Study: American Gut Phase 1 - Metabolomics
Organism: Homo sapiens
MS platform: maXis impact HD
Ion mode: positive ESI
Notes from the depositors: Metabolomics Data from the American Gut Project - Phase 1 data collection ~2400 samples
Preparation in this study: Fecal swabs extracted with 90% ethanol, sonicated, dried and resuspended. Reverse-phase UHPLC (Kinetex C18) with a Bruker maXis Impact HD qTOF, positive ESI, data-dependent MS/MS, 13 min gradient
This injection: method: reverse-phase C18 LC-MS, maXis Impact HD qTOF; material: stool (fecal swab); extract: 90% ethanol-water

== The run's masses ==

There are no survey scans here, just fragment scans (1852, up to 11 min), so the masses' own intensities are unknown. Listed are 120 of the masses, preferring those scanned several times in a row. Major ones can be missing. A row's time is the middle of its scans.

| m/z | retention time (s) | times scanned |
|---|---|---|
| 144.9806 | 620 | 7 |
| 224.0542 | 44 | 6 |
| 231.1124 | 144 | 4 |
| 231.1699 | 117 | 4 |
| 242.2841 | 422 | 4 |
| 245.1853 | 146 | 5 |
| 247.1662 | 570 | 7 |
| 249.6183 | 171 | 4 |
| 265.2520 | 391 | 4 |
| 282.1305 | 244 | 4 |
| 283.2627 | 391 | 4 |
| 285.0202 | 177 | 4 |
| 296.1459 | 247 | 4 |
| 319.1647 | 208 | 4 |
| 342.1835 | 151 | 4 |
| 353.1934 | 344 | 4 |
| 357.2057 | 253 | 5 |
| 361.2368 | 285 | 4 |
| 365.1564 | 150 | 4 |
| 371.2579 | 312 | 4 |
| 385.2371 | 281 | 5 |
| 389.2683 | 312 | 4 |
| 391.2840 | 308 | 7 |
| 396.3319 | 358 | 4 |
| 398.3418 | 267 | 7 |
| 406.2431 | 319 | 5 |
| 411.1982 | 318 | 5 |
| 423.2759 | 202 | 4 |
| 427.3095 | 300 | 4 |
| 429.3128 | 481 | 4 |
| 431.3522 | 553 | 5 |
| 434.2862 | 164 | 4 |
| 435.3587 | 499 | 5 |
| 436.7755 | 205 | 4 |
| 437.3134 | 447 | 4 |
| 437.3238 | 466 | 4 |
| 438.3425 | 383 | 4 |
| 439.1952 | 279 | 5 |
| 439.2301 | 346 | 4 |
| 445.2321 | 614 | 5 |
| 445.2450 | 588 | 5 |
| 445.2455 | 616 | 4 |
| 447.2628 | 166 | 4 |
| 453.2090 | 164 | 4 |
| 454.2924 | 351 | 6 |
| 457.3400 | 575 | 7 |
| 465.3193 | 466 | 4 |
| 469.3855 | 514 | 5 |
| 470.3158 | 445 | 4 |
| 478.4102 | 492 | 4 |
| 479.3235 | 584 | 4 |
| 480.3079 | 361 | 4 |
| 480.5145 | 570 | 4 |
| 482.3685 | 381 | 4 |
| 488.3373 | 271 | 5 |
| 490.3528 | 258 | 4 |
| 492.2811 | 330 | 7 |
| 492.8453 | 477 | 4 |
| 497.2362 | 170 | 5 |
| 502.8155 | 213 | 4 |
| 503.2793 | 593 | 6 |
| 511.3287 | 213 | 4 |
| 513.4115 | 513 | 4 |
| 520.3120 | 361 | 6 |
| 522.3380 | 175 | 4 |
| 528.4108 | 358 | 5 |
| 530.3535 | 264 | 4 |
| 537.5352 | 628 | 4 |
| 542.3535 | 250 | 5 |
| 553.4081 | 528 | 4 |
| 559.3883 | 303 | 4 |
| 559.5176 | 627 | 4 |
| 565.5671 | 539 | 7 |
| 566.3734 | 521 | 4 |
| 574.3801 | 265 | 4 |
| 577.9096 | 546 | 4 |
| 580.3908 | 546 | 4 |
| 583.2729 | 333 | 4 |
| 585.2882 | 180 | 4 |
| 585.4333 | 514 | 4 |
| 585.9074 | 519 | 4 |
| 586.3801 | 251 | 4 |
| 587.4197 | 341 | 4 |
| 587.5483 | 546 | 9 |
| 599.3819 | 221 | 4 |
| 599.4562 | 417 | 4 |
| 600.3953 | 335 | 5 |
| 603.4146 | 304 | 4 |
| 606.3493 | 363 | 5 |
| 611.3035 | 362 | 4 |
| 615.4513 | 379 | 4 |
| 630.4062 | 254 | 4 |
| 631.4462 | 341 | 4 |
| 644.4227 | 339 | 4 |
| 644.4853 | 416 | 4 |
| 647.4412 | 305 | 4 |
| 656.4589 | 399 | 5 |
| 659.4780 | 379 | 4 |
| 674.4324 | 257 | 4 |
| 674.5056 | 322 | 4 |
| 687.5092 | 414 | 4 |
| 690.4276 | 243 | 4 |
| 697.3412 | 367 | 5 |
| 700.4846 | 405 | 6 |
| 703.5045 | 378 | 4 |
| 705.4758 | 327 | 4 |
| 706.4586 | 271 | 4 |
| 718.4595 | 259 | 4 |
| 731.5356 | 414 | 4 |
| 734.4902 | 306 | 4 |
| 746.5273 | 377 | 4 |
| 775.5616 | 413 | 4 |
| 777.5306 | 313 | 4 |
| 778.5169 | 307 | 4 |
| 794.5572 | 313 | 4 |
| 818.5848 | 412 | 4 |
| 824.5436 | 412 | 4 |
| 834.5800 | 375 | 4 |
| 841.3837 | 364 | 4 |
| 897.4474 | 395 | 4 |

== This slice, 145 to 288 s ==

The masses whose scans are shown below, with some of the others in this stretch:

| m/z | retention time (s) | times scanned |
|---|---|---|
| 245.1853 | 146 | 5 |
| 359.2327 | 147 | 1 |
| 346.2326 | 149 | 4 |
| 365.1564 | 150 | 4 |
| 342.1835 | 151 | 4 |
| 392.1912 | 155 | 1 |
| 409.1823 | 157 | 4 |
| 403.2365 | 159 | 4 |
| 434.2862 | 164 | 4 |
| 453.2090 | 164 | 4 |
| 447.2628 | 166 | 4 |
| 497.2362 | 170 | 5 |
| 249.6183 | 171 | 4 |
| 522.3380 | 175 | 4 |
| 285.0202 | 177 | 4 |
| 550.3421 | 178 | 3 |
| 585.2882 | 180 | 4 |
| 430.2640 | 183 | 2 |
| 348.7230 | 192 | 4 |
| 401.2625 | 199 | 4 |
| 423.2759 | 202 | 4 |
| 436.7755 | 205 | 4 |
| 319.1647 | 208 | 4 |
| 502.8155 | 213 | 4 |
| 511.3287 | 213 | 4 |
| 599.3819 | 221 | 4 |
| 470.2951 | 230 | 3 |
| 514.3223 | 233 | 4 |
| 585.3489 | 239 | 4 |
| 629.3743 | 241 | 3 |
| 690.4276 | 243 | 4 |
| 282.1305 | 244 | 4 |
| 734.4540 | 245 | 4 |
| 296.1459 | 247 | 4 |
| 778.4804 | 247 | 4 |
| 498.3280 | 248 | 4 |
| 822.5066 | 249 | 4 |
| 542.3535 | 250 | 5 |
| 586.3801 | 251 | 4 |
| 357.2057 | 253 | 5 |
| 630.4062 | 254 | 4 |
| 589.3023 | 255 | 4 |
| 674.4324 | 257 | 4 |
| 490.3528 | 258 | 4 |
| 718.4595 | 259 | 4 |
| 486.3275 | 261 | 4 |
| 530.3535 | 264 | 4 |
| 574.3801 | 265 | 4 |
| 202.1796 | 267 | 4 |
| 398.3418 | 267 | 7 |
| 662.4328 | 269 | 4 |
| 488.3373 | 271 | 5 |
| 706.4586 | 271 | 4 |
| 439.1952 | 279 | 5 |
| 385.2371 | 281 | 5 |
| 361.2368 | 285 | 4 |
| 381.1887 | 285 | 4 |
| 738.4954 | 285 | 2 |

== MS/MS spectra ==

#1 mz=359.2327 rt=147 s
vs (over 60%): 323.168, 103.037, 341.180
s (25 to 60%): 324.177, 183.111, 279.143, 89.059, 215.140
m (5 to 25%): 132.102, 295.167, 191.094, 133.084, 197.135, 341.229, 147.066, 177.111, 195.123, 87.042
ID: Best ion formula, uncertain: C21H31N2O3+. The call may need more than this one scan. Much of the strong signal is not assigned to this ion.

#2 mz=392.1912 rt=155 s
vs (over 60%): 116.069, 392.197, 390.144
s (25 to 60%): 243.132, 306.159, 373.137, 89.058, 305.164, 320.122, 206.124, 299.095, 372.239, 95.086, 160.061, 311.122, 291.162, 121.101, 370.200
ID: By mass alone: 121.101 C9H13+, 95.086 C7H11+. No confident formula. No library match.

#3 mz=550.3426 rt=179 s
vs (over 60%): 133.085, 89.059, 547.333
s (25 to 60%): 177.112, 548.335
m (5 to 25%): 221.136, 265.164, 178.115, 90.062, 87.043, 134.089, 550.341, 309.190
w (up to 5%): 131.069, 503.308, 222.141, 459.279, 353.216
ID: C23H52NO13+; most likely C23H48O13 as [M+NH4]+. No structure assigned. Class: Organooxygen compounds.
Possible structures for C23H48O13 [M+NH4]+ (probability):
- OCCOCCOCCOCCOCCOCCOCCOCCOCCOCCOCCOCO (in silico), p=6%
- OCCOCCOCCOCCOCCOCCOCCOCCOCCOCCOCC(O)CO (in silico), p=5%
- not listed, p=89%
Fragment ions:
- 503.308: C22H47O12+ (loss of CH5NO)
- 459.279: C20H43O11+ (loss of C3H9NO2)
- 265.164: C12H25O6+
- 133.085: C6H13O3+
- 89.059: C4H9O2+
- 87.043: C4H7O2+

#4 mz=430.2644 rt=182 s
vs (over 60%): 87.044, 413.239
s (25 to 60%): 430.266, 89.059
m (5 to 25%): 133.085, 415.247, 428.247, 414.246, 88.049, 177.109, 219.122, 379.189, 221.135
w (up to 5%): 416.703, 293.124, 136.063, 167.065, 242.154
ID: C18H40NO10+; most likely C18H36O10 as [M+NH4]+. No structure assigned.
Possible structures for C18H36O10 [M+NH4]+ (probability):
- CC(=O)OCCOCCOCCOCCOCCOCCOCCOCCO (in silico), p=20%
- not listed, p=80%
Fragment ions:
- 430.266: C18H40NO10+ precursor
- 413.239: C18H37O10+ (loss of NH3)
- 219.122: C10H19O5+
- 133.085: C6H13O3+
- 89.059: C4H9O2+
- 87.044: C4H7O2+

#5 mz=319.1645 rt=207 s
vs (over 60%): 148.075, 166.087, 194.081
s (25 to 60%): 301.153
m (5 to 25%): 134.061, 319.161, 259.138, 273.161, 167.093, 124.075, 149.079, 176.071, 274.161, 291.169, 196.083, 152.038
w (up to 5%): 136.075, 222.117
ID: C17H23N2O4+; most likely C17H22N2O4 as [M+H]+. No structure assigned.
Fragment ions:
- 319.161: C17H23N2O4+ precursor
- 301.153: C17H21N2O3+ (loss of H2O)
- 291.169: C16H23N2O3+ (loss of CO)
- 273.161: C16H21N2O2+ (loss of CH2O2)
- 194.081: C10H12NO3+
- 176.071: C10H10NO2+
- 167.093: C9H13NO2+•
- 166.087: C9H12NO2+
- 148.075: C9H10NO+
- 136.075: C8H10NO+
- 124.075: C7H10NO+

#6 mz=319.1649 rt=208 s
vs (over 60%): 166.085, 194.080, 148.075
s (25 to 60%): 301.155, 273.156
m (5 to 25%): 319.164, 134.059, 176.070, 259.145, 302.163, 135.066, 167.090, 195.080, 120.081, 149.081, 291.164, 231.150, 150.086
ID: C17H23N2O4+; most likely C17H22N2O4 as [M+H]+. No structure assigned.
Fragment ions:
- 319.164: C17H23N2O4+ precursor
- 302.163: C17H22N2O3+•
- 301.155: C17H21N2O3+ (loss of H2O)
- 259.145: C15H19N2O2+ (loss of C2H4O2)
- 195.080: C14H11O+
- 194.080: C10H12NO3+
- 176.070: C10H10NO2+
- 166.085: C9H12NO2+
- 148.075: C9H10NO+
- 135.066: C5H11O4+
- 134.059: C8H8NO+
- 120.081: C8H10N+

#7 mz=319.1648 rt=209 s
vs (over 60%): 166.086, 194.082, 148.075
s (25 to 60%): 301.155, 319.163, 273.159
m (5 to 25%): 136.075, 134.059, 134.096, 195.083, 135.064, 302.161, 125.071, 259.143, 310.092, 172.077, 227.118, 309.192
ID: C17H23N2O4+; most likely C17H22N2O4 as [M+H]+. No structure assigned.
Fragment ions:
- 319.163: C17H23N2O4+ precursor
- 301.155: C17H21N2O3+ (loss of H2O)
- 273.159: C16H21N2O2+ (loss of CH2O2)
- 259.143: C15H19N2O2+ (loss of C2H4O2)
- 227.118: C14H15N2O+ (loss of C3H8O3)
- 194.082: C10H12NO3+
- 166.086: C9H12NO2+
- 148.075: C9H10NO+
- 136.075: C8H10NO+
- 134.096: C9H12N+
- 134.059: C8H8NO+
- 125.071: C6H9N2O+

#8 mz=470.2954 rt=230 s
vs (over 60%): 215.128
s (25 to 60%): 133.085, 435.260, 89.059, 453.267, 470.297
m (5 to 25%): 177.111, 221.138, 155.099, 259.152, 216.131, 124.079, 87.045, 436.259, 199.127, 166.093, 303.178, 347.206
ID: C21H44NO10+; most likely C21H40O10 as [M+NH4]+. No structure assigned.
Possible structures for C21H40O10 [M+NH4]+ (probability):
- O=C(O)CCCCCCCC(=O)OCCOCCOCCOCCOCCOCCO (in silico), p=17%
- not listed, p=83%
Fragment ions:
- 470.297: C21H44NO10+ precursor
- 453.267: C21H41O10+ (loss of NH3)
- 435.260: C21H39O9+ (loss of H2O + NH3)
- 221.138: C10H21O5+
- 215.128: C11H19O4+
- 133.085: C6H13O3+
- 89.059: C4H9O2+
- 87.045: C4H7O2+

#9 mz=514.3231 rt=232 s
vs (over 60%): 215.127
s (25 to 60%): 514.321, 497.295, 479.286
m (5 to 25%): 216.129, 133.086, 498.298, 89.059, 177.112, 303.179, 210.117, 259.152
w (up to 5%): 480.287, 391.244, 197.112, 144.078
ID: C23H48NO11+; most likely C23H44O11 as [M+NH4]+. No structure assigned.
Possible structures for C23H44O11 [M+NH4]+ (probability):
- O=C(O)CCCCCCCC(=O)OCCOCCOCCOCCOCCOCCOCCO (in silico), p=20%
- not listed, p=80%
Fragment ions:
- 514.321: C23H48NO11+ precursor
- 497.295: C23H45O11+ (loss of NH3)
- 479.286: C23H43O10+ (loss of H2O + NH3)
- 259.152: C13H23O5+
- 215.127: C11H19O4+
- 133.086: C6H13O3+
- 89.059: C4H9O2+

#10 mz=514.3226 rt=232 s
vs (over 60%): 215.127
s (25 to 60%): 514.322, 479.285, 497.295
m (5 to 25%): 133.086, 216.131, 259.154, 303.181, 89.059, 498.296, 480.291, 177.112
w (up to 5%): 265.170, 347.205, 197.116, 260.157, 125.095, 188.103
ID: C23H48NO11+; most likely C23H44O11 as [M+NH4]+. No structure assigned.
Possible structures for C23H44O11 [M+NH4]+ (probability):
- O=C(O)CCCCCCCC(=O)OCCOCCOCCOCCOCCOCCOCCO (in silico), p=20%
- not listed, p=80%
Fragment ions:
- 514.322: C23H48NO11+ precursor
- 497.295: C23H45O11+ (loss of NH3)
- 479.285: C23H43O10+ (loss of H2O + NH3)
- 259.154: C13H23O5+
- 215.127: C11H19O4+
- 197.116: C11H17O3+
- 133.086: C6H13O3+
- 89.059: C4H9O2+

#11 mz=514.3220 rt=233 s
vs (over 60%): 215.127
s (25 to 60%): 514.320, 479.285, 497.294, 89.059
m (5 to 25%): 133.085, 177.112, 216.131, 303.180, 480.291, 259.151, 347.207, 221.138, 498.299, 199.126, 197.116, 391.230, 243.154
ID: C23H48NO11+; most likely C23H44O11 as [M+NH4]+. No structure assigned.
Possible structures for C23H44O11 [M+NH4]+ (probability):
- O=C(O)CCCCCCCC(=O)OCCOCCOCCOCCOCCOCCOCCO (in silico), p=20%
- not listed, p=80%
Fragment ions:
- 514.320: C23H48NO11+ precursor
- 497.294: C23H45O11+ (loss of NH3)
- 479.285: C23H43O10+ (loss of H2O + NH3)
- 221.138: C10H21O5+
- 215.127: C11H19O4+
- 197.116: C11H17O3+
- 133.085: C6H13O3+
- 89.059: C4H9O2+

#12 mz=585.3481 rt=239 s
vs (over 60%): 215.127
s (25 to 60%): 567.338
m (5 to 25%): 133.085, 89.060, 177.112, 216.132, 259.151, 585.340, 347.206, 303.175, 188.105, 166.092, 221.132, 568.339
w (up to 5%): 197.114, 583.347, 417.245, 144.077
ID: C27H53O13+; most likely C27H52O13 as [M+H]+. No structure assigned.
Possible structures for C27H52O13 [M+H]+ (probability):
- O=C(O)CCCCCCCC(=O)OCCOCCOCCOCCOCCOCCOCCOCCOCCO (in silico), p=17%
- O=C(CCCCCCCC(=O)OCCOCCOCCOCCOCCO)OCCOCCOCCOCCO (in silico), p=4%
- not listed, p=79%
Fragment ions:
- 567.338: C27H51O12+ (loss of H2O)
- 347.206: C17H31O7+
- 303.175: C22H23O+
- 221.132: C17H17+
- 215.127: C11H19O4+
- 133.085: C6H13O3+
- 89.060: C4H9O2+

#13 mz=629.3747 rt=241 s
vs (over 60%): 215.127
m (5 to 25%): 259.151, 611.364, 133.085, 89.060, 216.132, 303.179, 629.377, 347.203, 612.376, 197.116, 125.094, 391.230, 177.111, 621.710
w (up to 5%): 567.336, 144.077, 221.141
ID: C29H57O14+; most likely C29H56O14 as [M+H]+. No structure assigned.
Possible structures for C29H56O14 [M+H]+ (probability):
- O=C(O)CCCCCCCC(=O)OCCOCCOCCOCCOCCOCCOCCOCCOCCOCCO (in silico), p=20%
- not listed, p=80%
Fragment ions:
- 629.377: C29H57O14+ precursor
- 611.364: C29H55O13+ (loss of H2O)
- 567.336: C27H51O12+ (loss of C2H6O2)
- 391.230: C19H35O8+
- 303.179: C15H27O6+
- 215.127: C11H19O4+
- 197.116: C11H17O3+
- 133.085: C6H13O3+
- 89.060: C4H9O2+

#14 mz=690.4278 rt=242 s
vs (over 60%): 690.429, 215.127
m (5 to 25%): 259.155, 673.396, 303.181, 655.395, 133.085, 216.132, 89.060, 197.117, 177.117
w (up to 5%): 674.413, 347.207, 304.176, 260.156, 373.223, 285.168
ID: C31H64NO15+; most likely C31H60O15 as [M+NH4]+. No structure assigned.
Possible structures for C31H60O15 [M+NH4]+ (probability):
- O=C(O)CCCCCCCC(=O)OCCOCCOCCOCCOCCOCCOCCOCCOCCOCCOCCO (in silico), p=19%
- not listed, p=81%
Fragment ions:
- 690.429: C31H64NO15+ precursor
- 673.396: C31H61O15+ (loss of NH3)
- 347.207: C17H31O7+
- 259.155: C13H23O5+
- 215.127: C11H19O4+
- 197.117: C11H17O3+
- 133.085: C6H13O3+
- 89.060: C4H9O2+

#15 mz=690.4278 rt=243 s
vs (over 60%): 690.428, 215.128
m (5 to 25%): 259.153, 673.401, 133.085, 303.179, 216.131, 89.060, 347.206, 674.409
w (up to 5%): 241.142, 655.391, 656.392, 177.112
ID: C31H64NO15+; most likely C31H60O15 as [M+NH4]+. No structure assigned.
Possible structures for C31H60O15 [M+NH4]+ (probability):
- O=C(O)CCCCCCCC(=O)OCCOCCOCCOCCOCCOCCOCCOCCOCCOCCOCCO (in silico), p=19%
- not listed, p=81%
Fragment ions:
- 690.428: C31H64NO15+ precursor
- 673.401: C31H61O15+ (loss of NH3)
- 655.391: C31H59O14+ (loss of H2O + NH3)
- 347.206: C17H31O7+
- 303.179: C15H27O6+
- 259.153: C13H23O5+
- 241.142: C13H21O4+
- 215.128: C11H19O4+
- 133.085: C6H13O3+
- 89.060: C4H9O2+

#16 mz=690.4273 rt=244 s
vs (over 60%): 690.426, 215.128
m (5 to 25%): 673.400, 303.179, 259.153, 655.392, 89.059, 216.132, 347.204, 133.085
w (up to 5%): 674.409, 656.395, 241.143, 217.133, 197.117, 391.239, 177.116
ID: C31H64NO15+; most likely C31H60O15 as [M+NH4]+. No structure assigned.
Possible structures for C31H60O15 [M+NH4]+ (probability):
- O=C(O)CCCCCCCC(=O)OCCOCCOCCOCCOCCOCCOCCOCCOCCOCCOCCO (in silico), p=19%
- not listed, p=81%
Fragment ions:
- 690.426: C31H64NO15+ precursor
- 673.400: C31H61O15+ (loss of NH3)
- 655.392: C31H59O14+ (loss of H2O + NH3)
- 347.204: C17H31O7+
- 303.179: C15H27O6+
- 259.153: C13H23O5+
- 241.143: C13H21O4+
- 215.128: C11H19O4+
- 133.085: C6H13O3+
- 89.059: C4H9O2+

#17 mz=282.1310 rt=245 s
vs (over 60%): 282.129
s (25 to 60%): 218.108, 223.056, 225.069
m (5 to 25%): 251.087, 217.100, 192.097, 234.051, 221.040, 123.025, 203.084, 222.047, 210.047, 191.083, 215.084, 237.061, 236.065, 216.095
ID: The ion is C18H20NS+.
Fragment ions:
- 282.129: C18H20NS+ precursor
- 251.087: C17H15S+ (loss of CH5N)
- 236.065: C16H12S+•
- 223.056: C15H11S+ (loss of C3H9N)
- 218.108: C17H14+•
- 217.100: C17H13+
- 216.095: C14H16S+•
- 192.097: C12H16S+•
- 123.025: C7H7S+

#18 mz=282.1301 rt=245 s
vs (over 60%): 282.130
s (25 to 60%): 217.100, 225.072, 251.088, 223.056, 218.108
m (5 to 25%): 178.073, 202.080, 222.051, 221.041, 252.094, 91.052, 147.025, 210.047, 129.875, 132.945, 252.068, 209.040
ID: [M+H]+ of C18H19NS, probably Northiaden, CNCCC=C1c2ccccc2CSc2ccccc21.

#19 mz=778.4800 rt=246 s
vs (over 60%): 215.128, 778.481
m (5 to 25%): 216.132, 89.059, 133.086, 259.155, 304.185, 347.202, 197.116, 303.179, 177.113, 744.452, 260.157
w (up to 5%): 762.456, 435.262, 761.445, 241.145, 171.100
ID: C35H72NO17+; most likely C35H68O17 as [M+NH4]+. No structure assigned.
Possible structures for C35H68O17 [M+NH4]+ (probability):
- O=C(O)CCCCCCCC(=O)OCCOCCOCCOCCOCCOCCOCCOCCOCCOCCOCCOCCOCCO (in silico), p=20%
- not listed, p=80%
Fragment ions:
- 778.481: C35H72NO17+ precursor
- 303.179: C15H27O6+
- 259.155: C13H23O5+
- 215.128: C11H19O4+
- 197.116: C11H17O3+
- 133.086: C6H13O3+
- 89.059: C4H9O2+

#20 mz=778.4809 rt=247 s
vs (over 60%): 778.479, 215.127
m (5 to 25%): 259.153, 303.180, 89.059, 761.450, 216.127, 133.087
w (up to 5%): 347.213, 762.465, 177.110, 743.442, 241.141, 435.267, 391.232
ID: C35H72NO17+; most likely C35H68O17 as [M+NH4]+. No structure assigned. Class: Hydroxy acids and derivatives.
Possible structures for C35H68O17 [M+NH4]+ (probability):
- O=C(O)CCCCCCCC(=O)OCCOCCOCCOCCOCCOCCOCCOCCOCCOCCOCCOCCOCCO (in silico), p=20%
- not listed, p=80%
Fragment ions:
- 778.479: C35H72NO17+ precursor
- 761.450: C35H69O17+ (loss of NH3)
- 743.442: C35H67O16+ (loss of H2O + NH3)
- 303.180: C15H27O6+
- 259.153: C13H23O5+
- 215.127: C11H19O4+
- 133.087: C6H13O3+
- 89.059: C4H9O2+

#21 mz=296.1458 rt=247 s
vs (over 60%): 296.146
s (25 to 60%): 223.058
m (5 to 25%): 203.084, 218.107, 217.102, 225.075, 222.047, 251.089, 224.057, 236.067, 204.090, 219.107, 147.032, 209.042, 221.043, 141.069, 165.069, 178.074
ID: Tentatively Dosulepin, CN(C)CCC=C1c2ccccc2CSc2ccccc21 (C19H21NS, [M+H]+).
Possible structures for C19H21NS [M+H]+ (probability):
- Dosulepin, CN(C)CCC=C1c2ccccc2CSc2ccccc21, p=61%
- not listed, p=39%
Fragment ions:
- 296.146: C19H22NS+ precursor
- 251.089: C17H15S+ (loss of C2H7N)
- 223.058: C15H11S+ (loss of C4H11N)
- 219.107: C13H17NS+•
- 218.107: C17H14+•
- 217.102: C17H13+
- 209.042: C14H9S+ (loss of C5H13N)
- 203.084: C16H11+
- 165.069: C13H9+
- 141.069: C11H9+

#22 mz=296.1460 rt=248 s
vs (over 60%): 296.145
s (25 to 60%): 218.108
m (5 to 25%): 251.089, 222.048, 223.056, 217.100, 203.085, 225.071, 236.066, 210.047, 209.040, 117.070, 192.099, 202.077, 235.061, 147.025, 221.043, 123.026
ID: The ion is C19H22NS+.
Fragment ions:
- 296.145: C19H22NS+ precursor
- 251.089: C17H15S+ (loss of C2H7N)
- 236.066: C16H12S+•
- 223.056: C15H11S+ (loss of C4H11N)
- 218.108: C17H14+•
- 217.100: C17H13+
- 209.040: C14H9S+ (loss of C5H13N)
- 203.085: C16H11+
- 123.026: C7H7S+
- 117.070: C9H9+

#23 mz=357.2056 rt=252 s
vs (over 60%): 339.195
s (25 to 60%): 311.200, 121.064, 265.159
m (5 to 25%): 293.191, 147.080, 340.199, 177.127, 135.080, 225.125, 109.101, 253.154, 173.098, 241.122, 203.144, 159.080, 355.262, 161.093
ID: The ion is C22H29O4+. Class: Steroids and steroid derivatives.
Fragment ions:
- 339.195: C22H27O3+ (loss of H2O)
- 311.200: C21H27O2+ (loss of CH2O2)
- 293.191: C21H25O+ (loss of CH2O2 + H2O)
- 265.159: C19H21O+ (loss of C3H8O3)
- 241.122: C16H17O2+
- 177.127: C12H17O+
- 159.080: C11H11O+
- 147.080: C10H11O+
- 135.080: C9H11O+
- 121.064: C8H9O+
- 109.101: C8H13+

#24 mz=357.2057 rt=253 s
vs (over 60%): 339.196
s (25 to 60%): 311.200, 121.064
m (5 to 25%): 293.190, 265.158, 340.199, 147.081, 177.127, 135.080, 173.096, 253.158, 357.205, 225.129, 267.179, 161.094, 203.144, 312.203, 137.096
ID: The ion is C22H29O4+. Class: Steroids and steroid derivatives.
Fragment ions:
- 357.205: C22H29O4+ precursor
- 339.196: C22H27O3+ (loss of H2O)
- 311.200: C21H27O2+ (loss of CH2O2)
- 293.190: C21H25O+ (loss of CH2O2 + H2O)
- 265.158: C19H21O+ (loss of C3H8O3)
- 253.158: C18H21O+
- 177.127: C12H17O+
- 173.096: C12H13O+
- 147.081: C10H11O+
- 137.096: C9H13O+
- 135.080: C9H11O+
- 121.064: C8H9O+

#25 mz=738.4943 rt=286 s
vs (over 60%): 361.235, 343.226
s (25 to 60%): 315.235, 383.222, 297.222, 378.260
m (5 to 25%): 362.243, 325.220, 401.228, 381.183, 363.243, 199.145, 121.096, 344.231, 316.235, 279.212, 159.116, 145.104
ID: By mass alone: 159.116 C12H15+, 121.096 C4H13N2O2+. No confident formula. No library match.

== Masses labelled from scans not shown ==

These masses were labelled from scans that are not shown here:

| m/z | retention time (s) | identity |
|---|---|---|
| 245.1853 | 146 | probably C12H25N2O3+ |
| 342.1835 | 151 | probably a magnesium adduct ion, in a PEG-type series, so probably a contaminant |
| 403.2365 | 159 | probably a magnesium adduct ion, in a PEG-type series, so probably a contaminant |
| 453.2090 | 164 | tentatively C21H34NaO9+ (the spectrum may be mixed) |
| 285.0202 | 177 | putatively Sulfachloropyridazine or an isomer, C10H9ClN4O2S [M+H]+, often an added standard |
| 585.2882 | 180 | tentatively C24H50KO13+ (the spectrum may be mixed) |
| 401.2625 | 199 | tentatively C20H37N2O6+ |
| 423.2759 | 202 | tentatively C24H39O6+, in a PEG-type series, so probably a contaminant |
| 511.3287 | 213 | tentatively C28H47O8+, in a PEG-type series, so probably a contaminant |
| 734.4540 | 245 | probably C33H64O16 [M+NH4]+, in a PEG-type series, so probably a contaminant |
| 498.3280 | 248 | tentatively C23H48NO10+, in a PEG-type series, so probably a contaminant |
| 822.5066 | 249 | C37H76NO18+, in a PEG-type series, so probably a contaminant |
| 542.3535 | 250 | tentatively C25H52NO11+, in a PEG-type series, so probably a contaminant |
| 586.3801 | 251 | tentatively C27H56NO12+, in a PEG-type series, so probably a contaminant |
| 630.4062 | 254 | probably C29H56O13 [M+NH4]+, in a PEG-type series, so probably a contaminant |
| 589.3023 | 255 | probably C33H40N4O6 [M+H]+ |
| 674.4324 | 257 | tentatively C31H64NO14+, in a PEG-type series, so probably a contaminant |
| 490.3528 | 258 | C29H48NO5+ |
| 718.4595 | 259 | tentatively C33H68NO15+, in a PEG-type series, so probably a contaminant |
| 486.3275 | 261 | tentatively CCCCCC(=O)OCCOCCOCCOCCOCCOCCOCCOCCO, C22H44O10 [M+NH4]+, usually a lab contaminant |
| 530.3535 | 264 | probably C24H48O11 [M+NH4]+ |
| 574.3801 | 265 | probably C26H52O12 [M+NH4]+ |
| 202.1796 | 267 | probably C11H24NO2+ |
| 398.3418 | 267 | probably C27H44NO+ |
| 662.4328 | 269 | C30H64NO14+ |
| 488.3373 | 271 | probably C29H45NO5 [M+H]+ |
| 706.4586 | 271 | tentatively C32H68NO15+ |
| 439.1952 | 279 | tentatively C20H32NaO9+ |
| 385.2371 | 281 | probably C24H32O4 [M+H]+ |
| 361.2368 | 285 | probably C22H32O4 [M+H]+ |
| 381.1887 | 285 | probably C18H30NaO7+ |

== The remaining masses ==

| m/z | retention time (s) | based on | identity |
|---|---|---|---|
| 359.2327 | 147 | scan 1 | tentatively C21H31N2O3+ (the spectrum may be mixed) |
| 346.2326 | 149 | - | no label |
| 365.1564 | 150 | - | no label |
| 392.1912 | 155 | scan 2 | no label |
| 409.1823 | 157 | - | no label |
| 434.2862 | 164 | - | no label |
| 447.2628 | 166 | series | likely an ethoxylated polymer, in a series with steps of C2H4O |
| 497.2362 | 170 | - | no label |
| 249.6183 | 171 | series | likely an ethoxylated polymer, in a series with steps of C2H4O |
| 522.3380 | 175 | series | likely an ethoxylated polymer, in a series with steps of C2H4O |
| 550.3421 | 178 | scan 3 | probably C23H48O13 [M+NH4]+, in a PEG-type series, so probably a contaminant |
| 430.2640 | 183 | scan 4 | probably C18H36O10 [M+NH4]+, in a PEG-type series, so probably a contaminant |
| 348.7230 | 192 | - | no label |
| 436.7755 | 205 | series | likely an ethoxylated polymer, in a series with steps of C2H4O |
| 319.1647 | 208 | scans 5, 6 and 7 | probably C17H22N2O4 [M+H]+ |
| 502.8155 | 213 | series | likely an ethoxylated polymer, in a series with steps of C2H4O |
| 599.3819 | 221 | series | likely an ethoxylated polymer, in a series with steps of C2H4O |
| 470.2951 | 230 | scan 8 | probably C21H40O10 [M+NH4]+ |
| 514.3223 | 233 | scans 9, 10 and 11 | probably C23H44O11 [M+NH4]+ |
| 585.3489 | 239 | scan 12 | probably C27H52O13 [M+H]+, in a PEG-type series, so probably a contaminant |
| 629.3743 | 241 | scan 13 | probably C29H56O14 [M+H]+, in a PEG-type series, so probably a contaminant |
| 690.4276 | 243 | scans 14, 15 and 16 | probably C31H60O15 [M+NH4]+, in a PEG-type series, so probably a contaminant |
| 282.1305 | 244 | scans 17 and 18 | likely Northiaden, C18H19NS [M+H]+ |
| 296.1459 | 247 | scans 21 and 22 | tentatively Dosulepin, C19H21NS [M+H]+ |
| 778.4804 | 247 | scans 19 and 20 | probably C35H68O17 [M+NH4]+, in a PEG-type series, so probably a contaminant |
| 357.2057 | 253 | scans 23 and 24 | C22H29O4+ |
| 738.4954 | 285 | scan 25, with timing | probably [2M+NH4]+ of the molecule that gives 361.2368 (C22H32O4) |

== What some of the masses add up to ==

- At 285 s, 2 masses probably come from one molecule, C22H32O4: 361.2368 [M+H]+ and 738.4954 [2M+NH4]+.